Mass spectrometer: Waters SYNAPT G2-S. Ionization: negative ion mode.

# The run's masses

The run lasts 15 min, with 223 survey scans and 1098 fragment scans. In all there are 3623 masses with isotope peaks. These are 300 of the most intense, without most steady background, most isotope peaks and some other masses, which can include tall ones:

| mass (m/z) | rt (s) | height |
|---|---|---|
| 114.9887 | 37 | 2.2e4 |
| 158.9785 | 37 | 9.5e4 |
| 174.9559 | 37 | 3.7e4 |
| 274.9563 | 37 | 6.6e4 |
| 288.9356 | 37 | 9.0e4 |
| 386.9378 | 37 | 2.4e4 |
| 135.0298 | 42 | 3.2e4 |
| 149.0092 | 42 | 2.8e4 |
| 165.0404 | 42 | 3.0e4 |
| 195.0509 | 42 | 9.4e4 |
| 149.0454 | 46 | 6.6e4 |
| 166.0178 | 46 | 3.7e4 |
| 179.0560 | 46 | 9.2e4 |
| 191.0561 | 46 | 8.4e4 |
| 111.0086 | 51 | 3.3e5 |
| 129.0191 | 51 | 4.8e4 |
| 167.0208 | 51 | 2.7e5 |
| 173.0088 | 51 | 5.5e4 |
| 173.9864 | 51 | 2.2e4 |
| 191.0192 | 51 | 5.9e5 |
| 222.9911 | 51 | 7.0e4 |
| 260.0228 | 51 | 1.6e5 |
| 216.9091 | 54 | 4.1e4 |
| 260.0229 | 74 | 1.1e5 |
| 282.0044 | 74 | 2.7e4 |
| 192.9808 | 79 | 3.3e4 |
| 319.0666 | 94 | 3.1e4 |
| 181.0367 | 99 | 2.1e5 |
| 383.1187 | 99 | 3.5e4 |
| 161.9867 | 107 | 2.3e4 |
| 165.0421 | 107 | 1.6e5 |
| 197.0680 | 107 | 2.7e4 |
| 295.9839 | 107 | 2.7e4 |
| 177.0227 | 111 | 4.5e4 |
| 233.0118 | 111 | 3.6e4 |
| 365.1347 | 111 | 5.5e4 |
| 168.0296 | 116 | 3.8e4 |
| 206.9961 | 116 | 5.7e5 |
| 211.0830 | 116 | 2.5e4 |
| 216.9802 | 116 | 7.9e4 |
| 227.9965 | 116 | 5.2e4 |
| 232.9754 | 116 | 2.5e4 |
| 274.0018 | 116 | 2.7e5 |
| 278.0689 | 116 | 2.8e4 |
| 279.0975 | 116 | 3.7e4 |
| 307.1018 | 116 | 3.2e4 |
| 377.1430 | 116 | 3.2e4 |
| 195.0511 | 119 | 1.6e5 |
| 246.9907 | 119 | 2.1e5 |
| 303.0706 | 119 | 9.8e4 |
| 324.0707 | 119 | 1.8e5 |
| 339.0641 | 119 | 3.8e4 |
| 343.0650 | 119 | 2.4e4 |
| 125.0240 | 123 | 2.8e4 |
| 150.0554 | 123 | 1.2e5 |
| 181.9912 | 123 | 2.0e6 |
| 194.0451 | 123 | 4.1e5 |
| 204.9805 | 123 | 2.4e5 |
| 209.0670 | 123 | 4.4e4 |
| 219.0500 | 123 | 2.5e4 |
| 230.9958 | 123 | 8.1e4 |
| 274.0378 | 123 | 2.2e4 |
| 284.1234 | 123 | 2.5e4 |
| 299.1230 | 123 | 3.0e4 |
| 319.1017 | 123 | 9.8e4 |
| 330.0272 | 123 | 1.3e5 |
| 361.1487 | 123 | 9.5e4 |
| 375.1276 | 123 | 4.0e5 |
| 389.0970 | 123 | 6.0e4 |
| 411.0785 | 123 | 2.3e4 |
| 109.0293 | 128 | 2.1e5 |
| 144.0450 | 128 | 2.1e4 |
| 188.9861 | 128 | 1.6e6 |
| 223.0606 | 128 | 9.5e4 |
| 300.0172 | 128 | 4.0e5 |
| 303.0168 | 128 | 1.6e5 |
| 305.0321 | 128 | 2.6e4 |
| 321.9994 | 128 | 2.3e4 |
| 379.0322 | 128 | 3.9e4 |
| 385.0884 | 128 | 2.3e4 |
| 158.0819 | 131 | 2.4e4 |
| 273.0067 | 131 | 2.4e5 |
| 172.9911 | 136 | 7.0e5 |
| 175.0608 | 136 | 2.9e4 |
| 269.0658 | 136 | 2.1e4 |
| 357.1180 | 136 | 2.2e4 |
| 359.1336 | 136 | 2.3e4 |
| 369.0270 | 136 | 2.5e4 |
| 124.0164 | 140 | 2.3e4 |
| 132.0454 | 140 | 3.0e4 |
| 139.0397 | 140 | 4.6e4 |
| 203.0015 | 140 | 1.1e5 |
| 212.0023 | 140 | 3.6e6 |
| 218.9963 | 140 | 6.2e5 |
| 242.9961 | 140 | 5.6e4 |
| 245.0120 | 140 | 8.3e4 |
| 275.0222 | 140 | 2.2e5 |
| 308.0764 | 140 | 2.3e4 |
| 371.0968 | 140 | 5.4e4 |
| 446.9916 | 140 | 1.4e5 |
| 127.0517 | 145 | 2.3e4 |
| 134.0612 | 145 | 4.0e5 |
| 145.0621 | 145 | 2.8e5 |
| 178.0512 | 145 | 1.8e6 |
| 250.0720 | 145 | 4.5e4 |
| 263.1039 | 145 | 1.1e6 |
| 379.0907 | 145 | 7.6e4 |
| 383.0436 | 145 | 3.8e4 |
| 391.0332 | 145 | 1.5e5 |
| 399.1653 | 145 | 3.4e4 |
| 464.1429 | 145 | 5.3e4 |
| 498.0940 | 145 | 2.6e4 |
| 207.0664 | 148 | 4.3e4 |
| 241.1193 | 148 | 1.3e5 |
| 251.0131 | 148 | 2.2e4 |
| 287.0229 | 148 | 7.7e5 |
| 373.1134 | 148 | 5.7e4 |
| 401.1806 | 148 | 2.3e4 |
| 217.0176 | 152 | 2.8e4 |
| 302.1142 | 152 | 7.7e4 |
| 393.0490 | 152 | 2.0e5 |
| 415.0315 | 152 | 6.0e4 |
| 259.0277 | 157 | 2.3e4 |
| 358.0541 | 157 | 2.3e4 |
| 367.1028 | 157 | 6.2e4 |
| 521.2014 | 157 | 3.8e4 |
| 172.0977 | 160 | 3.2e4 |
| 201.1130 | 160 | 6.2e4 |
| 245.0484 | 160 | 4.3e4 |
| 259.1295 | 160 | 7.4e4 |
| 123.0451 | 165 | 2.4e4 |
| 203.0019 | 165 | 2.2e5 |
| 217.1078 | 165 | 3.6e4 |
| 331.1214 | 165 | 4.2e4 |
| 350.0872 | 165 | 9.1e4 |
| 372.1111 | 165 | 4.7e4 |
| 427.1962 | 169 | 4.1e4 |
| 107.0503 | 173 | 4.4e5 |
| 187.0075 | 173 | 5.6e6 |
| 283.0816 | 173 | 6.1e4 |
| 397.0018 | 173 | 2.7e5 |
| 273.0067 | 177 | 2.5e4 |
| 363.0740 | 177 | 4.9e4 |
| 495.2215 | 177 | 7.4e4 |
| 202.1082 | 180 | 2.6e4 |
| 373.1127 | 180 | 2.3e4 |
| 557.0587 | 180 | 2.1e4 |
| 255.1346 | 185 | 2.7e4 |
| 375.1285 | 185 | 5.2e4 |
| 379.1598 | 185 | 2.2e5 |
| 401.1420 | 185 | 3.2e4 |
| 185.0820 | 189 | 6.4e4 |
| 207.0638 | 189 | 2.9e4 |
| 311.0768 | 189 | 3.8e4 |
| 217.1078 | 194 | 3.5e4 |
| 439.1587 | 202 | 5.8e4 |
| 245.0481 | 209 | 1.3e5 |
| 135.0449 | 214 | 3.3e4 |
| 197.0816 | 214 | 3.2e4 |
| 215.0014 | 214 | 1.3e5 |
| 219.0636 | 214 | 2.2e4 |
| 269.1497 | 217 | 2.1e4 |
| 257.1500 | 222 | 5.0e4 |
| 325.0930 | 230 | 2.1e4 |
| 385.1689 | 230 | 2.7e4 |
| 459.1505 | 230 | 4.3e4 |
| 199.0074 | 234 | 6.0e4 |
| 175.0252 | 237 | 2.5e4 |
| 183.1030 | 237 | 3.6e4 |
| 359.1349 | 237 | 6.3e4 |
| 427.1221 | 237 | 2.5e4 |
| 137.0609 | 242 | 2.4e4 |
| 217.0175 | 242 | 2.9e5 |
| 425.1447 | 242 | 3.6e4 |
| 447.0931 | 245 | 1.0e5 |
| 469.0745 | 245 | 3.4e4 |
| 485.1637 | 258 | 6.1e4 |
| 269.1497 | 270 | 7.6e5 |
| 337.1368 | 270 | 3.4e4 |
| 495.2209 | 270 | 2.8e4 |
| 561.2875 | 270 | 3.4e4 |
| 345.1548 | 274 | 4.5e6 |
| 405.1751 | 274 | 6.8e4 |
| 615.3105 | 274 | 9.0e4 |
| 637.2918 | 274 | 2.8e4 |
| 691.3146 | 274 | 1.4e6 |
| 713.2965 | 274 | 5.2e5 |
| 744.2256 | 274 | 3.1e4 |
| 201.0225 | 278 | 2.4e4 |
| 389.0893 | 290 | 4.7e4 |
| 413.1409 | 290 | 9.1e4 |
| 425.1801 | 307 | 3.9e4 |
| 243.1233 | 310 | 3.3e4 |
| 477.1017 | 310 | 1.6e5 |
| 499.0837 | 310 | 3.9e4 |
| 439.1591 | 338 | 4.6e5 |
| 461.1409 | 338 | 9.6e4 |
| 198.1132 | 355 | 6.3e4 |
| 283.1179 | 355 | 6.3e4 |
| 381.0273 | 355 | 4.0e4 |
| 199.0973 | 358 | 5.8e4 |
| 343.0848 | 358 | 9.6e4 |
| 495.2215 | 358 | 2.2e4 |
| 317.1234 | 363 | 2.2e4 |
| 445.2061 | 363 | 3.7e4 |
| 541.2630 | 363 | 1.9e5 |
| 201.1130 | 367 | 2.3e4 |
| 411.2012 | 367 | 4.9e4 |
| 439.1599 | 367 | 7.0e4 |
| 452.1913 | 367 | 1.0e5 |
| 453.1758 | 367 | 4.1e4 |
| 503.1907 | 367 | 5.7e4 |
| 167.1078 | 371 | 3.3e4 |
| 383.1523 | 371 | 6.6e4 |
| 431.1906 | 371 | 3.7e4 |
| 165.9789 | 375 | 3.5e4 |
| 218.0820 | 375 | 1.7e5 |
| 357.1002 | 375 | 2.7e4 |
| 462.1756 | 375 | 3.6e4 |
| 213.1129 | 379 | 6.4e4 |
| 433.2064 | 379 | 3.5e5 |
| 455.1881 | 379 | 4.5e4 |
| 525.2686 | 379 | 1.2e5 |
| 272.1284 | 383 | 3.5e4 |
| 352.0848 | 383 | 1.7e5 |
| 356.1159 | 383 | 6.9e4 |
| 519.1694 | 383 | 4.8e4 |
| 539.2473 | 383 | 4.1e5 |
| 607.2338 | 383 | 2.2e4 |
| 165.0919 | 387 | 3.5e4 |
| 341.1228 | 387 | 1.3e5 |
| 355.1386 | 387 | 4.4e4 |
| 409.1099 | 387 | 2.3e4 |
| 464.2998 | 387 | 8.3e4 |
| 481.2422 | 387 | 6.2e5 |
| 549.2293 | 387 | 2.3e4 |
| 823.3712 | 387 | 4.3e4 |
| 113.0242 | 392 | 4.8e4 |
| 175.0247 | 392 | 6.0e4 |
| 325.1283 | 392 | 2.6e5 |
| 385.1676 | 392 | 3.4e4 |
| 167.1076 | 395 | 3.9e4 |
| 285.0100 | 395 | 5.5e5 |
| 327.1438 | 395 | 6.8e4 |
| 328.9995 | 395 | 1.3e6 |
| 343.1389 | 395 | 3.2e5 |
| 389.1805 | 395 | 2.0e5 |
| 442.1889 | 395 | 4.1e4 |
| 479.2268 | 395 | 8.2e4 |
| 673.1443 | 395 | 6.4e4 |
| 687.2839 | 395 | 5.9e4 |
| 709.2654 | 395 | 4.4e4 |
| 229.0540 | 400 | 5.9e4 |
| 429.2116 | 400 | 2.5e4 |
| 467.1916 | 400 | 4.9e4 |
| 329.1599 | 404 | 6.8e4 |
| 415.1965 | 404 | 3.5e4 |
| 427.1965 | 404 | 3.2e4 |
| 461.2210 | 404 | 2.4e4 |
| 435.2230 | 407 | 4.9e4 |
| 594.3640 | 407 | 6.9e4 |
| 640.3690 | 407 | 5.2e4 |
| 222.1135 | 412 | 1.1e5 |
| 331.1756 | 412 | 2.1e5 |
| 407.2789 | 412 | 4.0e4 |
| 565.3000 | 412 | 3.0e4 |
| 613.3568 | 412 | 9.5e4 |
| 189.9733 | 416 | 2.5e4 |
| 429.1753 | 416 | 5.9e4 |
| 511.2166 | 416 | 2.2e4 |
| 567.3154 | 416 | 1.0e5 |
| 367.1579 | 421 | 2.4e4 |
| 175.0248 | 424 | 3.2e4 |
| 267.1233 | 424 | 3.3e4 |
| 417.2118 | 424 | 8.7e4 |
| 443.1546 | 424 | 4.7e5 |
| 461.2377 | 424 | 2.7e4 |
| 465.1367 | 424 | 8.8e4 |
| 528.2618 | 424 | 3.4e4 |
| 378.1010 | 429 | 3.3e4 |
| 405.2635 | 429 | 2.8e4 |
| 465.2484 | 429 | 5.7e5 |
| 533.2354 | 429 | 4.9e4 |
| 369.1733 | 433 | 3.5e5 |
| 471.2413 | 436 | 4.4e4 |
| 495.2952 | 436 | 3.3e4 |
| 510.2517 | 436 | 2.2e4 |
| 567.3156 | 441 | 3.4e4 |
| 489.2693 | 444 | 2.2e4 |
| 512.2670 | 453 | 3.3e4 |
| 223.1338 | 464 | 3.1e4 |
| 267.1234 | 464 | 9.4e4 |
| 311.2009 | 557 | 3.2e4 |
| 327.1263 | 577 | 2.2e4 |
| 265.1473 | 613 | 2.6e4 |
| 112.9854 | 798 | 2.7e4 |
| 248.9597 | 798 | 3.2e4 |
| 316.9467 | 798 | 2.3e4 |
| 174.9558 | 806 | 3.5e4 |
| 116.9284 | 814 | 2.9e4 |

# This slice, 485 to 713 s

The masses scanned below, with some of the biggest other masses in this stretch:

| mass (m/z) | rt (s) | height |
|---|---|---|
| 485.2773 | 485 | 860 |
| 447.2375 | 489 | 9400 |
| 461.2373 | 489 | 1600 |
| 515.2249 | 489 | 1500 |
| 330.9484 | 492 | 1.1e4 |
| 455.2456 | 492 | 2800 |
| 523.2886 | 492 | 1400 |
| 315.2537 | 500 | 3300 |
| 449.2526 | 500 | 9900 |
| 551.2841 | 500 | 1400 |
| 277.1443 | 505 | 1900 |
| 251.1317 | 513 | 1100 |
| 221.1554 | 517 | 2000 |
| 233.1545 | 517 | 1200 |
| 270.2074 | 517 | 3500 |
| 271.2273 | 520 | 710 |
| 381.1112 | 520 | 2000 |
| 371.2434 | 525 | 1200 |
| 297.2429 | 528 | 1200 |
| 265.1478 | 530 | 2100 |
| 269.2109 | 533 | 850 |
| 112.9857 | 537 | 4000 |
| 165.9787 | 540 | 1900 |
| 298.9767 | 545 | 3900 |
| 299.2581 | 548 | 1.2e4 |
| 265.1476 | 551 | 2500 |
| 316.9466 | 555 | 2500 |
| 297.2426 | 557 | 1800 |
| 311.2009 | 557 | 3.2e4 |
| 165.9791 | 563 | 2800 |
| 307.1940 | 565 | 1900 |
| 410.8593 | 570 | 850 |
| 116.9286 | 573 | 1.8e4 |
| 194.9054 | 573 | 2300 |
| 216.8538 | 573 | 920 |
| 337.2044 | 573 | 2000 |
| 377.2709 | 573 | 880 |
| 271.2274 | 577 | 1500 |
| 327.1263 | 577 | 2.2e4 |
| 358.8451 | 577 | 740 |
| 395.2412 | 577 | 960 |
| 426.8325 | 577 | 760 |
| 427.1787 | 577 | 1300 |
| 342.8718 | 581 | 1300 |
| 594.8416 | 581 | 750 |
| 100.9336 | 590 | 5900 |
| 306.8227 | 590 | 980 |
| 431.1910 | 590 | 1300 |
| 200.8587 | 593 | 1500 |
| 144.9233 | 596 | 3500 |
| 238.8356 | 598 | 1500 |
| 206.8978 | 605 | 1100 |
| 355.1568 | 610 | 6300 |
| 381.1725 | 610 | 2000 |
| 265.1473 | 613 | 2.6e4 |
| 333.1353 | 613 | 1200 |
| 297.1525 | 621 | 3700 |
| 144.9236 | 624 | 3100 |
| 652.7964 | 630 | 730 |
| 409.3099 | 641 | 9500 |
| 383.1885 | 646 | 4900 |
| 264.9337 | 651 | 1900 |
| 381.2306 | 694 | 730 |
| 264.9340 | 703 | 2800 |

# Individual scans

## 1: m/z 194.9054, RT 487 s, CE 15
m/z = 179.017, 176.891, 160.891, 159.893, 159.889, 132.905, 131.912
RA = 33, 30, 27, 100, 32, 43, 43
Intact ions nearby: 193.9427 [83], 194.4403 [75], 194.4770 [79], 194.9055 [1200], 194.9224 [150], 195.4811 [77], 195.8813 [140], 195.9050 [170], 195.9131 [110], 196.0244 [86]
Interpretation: Reads as inorganic or metal-containing ion. This scan alone may not settle the call. Estimated probability 0.78. The spectrum may be mixed.

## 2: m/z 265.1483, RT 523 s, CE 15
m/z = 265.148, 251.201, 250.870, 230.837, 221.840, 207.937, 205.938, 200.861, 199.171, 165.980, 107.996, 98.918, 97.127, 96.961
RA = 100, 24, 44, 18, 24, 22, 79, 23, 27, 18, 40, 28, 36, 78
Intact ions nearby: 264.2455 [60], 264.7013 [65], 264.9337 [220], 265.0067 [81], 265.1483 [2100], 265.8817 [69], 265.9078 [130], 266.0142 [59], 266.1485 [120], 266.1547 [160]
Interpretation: Tentative composition C12H25O4S-. This scan alone may not settle the call. Much of the strong signal is not assigned to this ion.

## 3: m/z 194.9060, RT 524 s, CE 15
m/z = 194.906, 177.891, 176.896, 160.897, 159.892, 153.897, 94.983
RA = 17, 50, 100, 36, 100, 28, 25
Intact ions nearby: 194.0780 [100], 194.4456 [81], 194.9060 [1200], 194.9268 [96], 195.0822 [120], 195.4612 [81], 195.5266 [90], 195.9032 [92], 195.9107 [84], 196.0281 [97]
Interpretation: Reads as inorganic or metal-containing ion. Estimated probability 0.80. The spectrum may be mixed.

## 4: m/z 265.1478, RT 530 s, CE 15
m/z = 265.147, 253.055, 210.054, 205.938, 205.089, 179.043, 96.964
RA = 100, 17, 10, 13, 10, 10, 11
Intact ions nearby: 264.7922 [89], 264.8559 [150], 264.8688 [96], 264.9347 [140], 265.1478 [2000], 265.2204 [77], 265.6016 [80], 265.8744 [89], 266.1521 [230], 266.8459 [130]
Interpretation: Tentative composition C12H25O4S-.

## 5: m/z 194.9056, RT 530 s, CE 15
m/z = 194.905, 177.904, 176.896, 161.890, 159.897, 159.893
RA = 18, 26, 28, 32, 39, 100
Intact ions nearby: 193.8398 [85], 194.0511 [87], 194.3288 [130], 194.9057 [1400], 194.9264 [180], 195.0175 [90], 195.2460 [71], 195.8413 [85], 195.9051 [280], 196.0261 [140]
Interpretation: Reads as inorganic or metal-containing ion. Estimated probability 0.80. The spectrum may be mixed.

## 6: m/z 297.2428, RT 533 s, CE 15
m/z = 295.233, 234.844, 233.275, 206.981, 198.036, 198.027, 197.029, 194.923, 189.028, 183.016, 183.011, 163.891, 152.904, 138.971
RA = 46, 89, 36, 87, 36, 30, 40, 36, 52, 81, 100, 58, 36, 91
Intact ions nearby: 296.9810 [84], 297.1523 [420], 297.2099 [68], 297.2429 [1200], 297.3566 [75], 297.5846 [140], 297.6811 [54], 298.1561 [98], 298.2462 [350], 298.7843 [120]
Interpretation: Composition C18H33O3-; not identified further. This scan alone may not settle the call. Much of the strong signal is not assigned to this ion. The spectrum may be mixed.

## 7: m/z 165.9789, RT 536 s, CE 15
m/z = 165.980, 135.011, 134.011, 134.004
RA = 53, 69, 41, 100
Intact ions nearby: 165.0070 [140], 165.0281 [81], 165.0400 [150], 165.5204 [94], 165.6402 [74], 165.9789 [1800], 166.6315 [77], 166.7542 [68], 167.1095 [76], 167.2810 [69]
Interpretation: Tentative composition C7H4NS2-. This scan alone may not settle the call. Much of the strong signal is not assigned to this ion.

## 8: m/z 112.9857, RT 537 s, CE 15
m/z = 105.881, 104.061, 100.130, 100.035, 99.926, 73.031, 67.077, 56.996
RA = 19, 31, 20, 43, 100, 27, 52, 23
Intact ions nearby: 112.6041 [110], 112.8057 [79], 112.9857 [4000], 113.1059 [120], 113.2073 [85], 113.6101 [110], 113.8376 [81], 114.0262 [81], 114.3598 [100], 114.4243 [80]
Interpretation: Tentative composition C2F3O2-. Much of the strong signal is not assigned to this ion.

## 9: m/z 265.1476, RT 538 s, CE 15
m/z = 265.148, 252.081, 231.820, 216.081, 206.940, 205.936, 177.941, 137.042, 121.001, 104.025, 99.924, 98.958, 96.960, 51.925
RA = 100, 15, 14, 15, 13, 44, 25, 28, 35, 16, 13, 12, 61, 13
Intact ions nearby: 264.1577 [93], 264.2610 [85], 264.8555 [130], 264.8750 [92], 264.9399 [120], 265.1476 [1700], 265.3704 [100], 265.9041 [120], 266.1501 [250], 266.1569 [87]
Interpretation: Tentative composition C12H25O4S-. This scan alone may not settle the call. Much of the strong signal is not assigned to this ion.

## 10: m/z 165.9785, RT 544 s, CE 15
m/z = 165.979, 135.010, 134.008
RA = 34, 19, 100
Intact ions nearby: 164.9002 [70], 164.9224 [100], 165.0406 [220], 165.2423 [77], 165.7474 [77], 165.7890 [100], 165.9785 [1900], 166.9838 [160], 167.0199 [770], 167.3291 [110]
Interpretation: Likely 2-Mercaptobenzothiazole, Sc1nc2ccccc2s1 or a close isomer (C7H5NS2, [M-H]-). Estimated probability 0.75. Likely class: Benzothiazoles.
Annotated peaks:
- 165.979 = C7H4NS2- precursor
- 134.008 = C7H4NS-
Ranked candidates for C7H5NS2 [M-H]-:
- 2-Mercaptobenzothiazole, Sc1nc2ccccc2s1: 0.43
- 1,2-benzodithiol-3-imine, N=c1ssc2ccccc12: 0.06
- other: 0.51

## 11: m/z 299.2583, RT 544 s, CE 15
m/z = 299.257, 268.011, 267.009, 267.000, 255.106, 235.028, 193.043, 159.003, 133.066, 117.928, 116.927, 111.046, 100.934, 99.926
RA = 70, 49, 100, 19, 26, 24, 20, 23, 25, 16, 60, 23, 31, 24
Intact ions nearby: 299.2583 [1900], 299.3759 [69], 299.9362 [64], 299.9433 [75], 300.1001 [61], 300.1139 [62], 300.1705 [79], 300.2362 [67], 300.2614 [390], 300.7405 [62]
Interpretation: Tentative composition C18H35O3-. This scan alone may not settle the call.

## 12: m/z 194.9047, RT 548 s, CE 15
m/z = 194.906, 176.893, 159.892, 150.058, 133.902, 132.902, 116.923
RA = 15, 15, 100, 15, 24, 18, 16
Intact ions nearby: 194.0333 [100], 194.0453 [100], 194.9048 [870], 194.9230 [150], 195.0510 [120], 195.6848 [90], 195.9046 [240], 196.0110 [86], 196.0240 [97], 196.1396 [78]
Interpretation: Reads as inorganic or metal-containing ion. Estimated probability 0.80. The spectrum may be mixed.

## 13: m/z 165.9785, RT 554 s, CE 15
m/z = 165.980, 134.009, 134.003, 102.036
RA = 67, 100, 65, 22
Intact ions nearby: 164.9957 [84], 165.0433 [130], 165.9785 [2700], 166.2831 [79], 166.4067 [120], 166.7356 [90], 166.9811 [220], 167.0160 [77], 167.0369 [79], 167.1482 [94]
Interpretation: Composition C7H4NS2-; not identified further. This scan alone may not settle the call. Much of the strong signal is not assigned to this ion.

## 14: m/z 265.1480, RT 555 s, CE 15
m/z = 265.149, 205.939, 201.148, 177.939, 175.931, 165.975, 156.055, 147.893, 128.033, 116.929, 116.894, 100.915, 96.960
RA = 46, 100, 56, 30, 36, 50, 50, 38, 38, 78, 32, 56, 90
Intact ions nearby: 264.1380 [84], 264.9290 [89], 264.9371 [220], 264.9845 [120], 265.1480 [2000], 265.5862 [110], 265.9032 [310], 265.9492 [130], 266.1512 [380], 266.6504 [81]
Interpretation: Tentative composition C12H25O4S-. This scan alone may not settle the call. Much of the strong signal is not assigned to this ion.

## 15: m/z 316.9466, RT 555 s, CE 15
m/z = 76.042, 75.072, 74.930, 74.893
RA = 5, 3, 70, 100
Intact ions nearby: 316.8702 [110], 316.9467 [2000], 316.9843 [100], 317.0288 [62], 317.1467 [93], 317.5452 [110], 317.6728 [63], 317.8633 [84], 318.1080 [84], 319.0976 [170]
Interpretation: Reads as inorganic or metal-containing ion. This scan alone may not settle the call. Estimated probability 0.77.

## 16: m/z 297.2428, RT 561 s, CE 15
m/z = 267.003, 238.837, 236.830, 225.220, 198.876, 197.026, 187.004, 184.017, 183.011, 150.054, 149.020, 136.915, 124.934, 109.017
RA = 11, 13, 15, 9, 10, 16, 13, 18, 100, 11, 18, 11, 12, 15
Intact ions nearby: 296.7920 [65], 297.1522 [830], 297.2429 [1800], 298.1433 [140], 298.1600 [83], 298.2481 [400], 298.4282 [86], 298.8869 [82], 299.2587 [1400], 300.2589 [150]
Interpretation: Tentative composition C18H33O3-. This scan alone may not settle the call. Much of the strong signal is not assigned to this ion. The spectrum may be mixed.

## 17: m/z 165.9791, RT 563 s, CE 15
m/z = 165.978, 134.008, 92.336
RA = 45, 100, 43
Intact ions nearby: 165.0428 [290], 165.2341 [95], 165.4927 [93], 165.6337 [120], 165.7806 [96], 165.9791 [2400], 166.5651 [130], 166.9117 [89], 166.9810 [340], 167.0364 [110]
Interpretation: [M-H]- of C7H5NS2, probably 2-Mercaptobenzothiazole, Sc1nc2ccccc2s1. This scan alone may not settle the call. Estimated probability 0.81.
Annotated peaks:
- 165.978 = C7H4NS2- precursor
- 134.008 = C7H4NS-
Ranked candidates for C7H5NS2 [M-H]-:
- 2-Mercaptobenzothiazole, Sc1nc2ccccc2s1: 0.81
- other: 0.19

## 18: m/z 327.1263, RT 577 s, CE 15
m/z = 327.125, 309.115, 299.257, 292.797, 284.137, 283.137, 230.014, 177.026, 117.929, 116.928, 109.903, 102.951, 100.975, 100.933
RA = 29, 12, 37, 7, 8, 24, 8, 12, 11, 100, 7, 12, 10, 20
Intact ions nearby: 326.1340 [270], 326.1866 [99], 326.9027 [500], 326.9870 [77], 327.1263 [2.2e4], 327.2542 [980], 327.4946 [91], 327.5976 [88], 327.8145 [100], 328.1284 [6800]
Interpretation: Losses from the precursor: H2O to 309.115, CO2 to 283.137.

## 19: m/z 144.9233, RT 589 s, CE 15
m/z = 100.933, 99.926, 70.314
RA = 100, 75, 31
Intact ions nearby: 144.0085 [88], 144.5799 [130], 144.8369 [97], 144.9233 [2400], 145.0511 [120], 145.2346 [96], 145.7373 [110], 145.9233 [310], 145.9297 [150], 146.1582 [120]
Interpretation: Reads as inorganic or metal-containing ion. This scan alone may not settle the call. Estimated probability 0.78.

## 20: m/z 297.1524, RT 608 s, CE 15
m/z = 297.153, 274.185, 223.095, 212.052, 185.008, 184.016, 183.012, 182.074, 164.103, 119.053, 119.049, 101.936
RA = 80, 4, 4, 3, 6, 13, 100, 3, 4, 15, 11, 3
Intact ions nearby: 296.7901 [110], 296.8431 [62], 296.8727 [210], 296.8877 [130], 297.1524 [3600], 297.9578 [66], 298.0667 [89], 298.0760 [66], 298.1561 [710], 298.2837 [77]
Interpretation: Likely formula C16H26O3S ([M-H]-, ion C16H25O3S-). This scan alone may not settle the call. Estimated probability 0.91.
Annotated peaks:
- 297.153 = C16H25O3S- precursor
- 183.012 = C8H7O3S-
- 119.053 = C5H11OS-
- 119.049 = C8H7O-

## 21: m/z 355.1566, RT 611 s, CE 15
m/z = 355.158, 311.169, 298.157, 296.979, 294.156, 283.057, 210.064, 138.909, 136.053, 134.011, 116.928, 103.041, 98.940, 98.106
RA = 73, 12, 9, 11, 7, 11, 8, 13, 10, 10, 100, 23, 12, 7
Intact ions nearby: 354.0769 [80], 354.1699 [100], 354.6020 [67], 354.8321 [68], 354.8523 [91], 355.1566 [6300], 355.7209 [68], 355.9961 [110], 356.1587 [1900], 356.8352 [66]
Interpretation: Losses from the precursor: CO2 to 311.169.

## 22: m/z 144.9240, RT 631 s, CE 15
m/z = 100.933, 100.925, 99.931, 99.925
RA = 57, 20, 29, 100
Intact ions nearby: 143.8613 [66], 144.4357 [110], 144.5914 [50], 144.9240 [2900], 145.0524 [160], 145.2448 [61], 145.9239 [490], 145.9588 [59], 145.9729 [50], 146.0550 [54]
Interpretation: Reads as metal adduct ion. This scan alone may not settle the call. Estimated probability 0.75.

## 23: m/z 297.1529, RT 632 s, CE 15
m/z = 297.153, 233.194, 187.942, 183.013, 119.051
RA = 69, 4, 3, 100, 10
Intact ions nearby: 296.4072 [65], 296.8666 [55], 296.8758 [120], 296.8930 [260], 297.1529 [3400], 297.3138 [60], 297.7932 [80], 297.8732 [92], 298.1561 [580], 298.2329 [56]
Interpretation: Likely formula C16H26O3S ([M-H]-, ion C16H25O3S-). Estimated probability 0.92. Likely class: Benzene and substituted derivatives. This scan alone may not settle the call.
Annotated peaks:
- 297.153 = C16H25O3S- precursor
- 183.013 = C8H7O3S-
- 119.051 = C8H7O-
Ranked candidates for C16H26O3S [M-H]-:
- 4-decan-5-ylbenzenesulfonic acid, CCCCCC(CCCC)c1ccc(S(=O)(=O)O)cc1: 0.12
- 4-decan-3-ylbenzenesulfonic acid, CCCCCCCC(CC)c1ccc(S(=O)(=O)O)cc1: 0.04
- C10-LAS, CCCCCCC(CCC)c1ccc(S(=O)(=O)O)cc1: 0.03
- other: 0.81

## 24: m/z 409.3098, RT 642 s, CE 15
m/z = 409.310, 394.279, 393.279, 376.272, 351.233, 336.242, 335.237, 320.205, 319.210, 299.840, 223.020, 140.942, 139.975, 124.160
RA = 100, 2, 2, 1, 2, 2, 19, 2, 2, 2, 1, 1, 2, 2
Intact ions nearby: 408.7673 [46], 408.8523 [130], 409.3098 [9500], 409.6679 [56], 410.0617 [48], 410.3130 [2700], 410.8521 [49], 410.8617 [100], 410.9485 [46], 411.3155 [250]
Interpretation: Formula candidates: C28H41O2- 0.16.

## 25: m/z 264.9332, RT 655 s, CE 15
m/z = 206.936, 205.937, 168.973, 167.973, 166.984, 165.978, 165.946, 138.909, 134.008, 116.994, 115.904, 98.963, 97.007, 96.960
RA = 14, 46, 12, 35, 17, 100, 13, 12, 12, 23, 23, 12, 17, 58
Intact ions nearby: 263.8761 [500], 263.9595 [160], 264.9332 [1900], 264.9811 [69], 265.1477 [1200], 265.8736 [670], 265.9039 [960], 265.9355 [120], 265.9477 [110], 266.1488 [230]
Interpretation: Reads as inorganic or metal-containing ion. This scan alone may not settle the call. Estimated probability 0.78. The spectrum may be mixed.

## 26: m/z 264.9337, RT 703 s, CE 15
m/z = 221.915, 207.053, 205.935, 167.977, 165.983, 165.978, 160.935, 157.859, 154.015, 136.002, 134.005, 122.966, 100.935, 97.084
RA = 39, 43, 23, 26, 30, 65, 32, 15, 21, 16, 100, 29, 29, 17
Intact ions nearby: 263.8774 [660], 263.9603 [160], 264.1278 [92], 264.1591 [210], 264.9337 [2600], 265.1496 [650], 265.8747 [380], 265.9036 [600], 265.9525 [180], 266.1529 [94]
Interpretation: Reads as inorganic or metal-containing ion. This scan alone may not settle the call. Estimated probability 0.78.

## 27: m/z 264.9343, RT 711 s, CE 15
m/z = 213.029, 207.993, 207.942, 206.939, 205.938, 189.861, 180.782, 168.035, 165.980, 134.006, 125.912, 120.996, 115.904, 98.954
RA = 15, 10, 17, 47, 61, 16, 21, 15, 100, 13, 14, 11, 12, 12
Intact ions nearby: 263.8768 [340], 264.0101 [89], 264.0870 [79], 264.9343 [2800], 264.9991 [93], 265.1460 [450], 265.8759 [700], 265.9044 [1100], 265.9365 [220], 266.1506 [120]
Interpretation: Reads as inorganic or metal-containing ion. This scan alone may not settle the call. Estimated probability 0.78.

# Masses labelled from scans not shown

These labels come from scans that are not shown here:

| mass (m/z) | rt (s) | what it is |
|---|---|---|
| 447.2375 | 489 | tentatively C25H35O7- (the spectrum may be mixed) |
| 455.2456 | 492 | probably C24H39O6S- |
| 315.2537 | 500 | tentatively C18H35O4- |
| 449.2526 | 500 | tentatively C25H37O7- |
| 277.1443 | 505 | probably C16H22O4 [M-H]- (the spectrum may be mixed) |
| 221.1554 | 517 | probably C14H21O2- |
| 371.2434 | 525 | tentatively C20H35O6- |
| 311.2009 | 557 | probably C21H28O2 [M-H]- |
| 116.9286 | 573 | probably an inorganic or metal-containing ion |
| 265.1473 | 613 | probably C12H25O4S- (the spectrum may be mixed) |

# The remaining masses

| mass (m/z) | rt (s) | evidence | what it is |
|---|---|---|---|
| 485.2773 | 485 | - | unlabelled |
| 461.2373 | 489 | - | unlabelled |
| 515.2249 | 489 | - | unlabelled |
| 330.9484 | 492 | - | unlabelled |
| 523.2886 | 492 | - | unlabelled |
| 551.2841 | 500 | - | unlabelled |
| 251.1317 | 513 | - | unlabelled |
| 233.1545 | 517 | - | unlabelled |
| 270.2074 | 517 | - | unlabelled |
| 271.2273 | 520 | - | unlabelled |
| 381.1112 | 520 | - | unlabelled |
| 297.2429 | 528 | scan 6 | probably C18H33O3- (the spectrum may be mixed) |
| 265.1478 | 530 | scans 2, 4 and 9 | tentatively C12H25O4S- (the spectrum may be mixed) |
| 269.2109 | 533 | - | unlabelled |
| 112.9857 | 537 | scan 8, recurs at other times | tentatively C2F3O2- (the spectrum may be mixed) (perhaps background, or a peak's tail) |
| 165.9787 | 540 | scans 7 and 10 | likely 2-Mercaptobenzothiazole or an isomer, C7H5NS2 [M-H]-, usually a lab contaminant |
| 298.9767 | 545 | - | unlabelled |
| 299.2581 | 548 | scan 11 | tentatively C18H35O3- |
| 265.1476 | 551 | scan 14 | tentatively C12H25O4S- (the spectrum may be mixed) |
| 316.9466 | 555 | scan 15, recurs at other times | probably an inorganic or metal-containing ion (perhaps background, or a peak's tail) |
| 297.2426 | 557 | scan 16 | tentatively C18H33O3- (the spectrum may be mixed) |
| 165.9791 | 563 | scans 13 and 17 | likely 2-Mercaptobenzothiazole, C7H5NS2 [M-H]-, usually a lab contaminant |
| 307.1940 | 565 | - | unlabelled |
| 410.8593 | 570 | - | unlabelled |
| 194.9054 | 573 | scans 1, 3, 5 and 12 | probably an inorganic or metal-containing ion |
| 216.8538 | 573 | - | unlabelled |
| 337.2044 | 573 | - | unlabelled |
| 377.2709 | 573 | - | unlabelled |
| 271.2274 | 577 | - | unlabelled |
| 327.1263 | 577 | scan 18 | unlabelled |
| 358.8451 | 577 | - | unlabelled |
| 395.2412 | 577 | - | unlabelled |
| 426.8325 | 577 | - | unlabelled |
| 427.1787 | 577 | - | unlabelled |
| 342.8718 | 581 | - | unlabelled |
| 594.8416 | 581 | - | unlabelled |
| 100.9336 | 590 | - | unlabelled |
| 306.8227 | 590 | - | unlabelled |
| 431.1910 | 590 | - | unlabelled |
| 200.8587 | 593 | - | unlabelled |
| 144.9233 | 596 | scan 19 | probably an inorganic or metal-containing ion |
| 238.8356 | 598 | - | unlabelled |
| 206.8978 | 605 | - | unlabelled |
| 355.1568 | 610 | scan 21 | unlabelled |
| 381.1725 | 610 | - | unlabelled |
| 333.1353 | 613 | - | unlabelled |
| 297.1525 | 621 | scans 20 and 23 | probably C16H26O3S [M-H]- |
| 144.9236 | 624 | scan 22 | probably a metal adduct ion |
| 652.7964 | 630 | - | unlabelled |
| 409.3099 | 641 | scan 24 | unlabelled |
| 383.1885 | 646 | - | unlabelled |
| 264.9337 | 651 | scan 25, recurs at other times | probably an inorganic or metal-containing ion (perhaps background, or a peak's tail) |
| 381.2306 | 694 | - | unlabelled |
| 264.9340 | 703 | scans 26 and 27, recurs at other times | probably an inorganic or metal-containing ion (perhaps background, or a peak's tail) |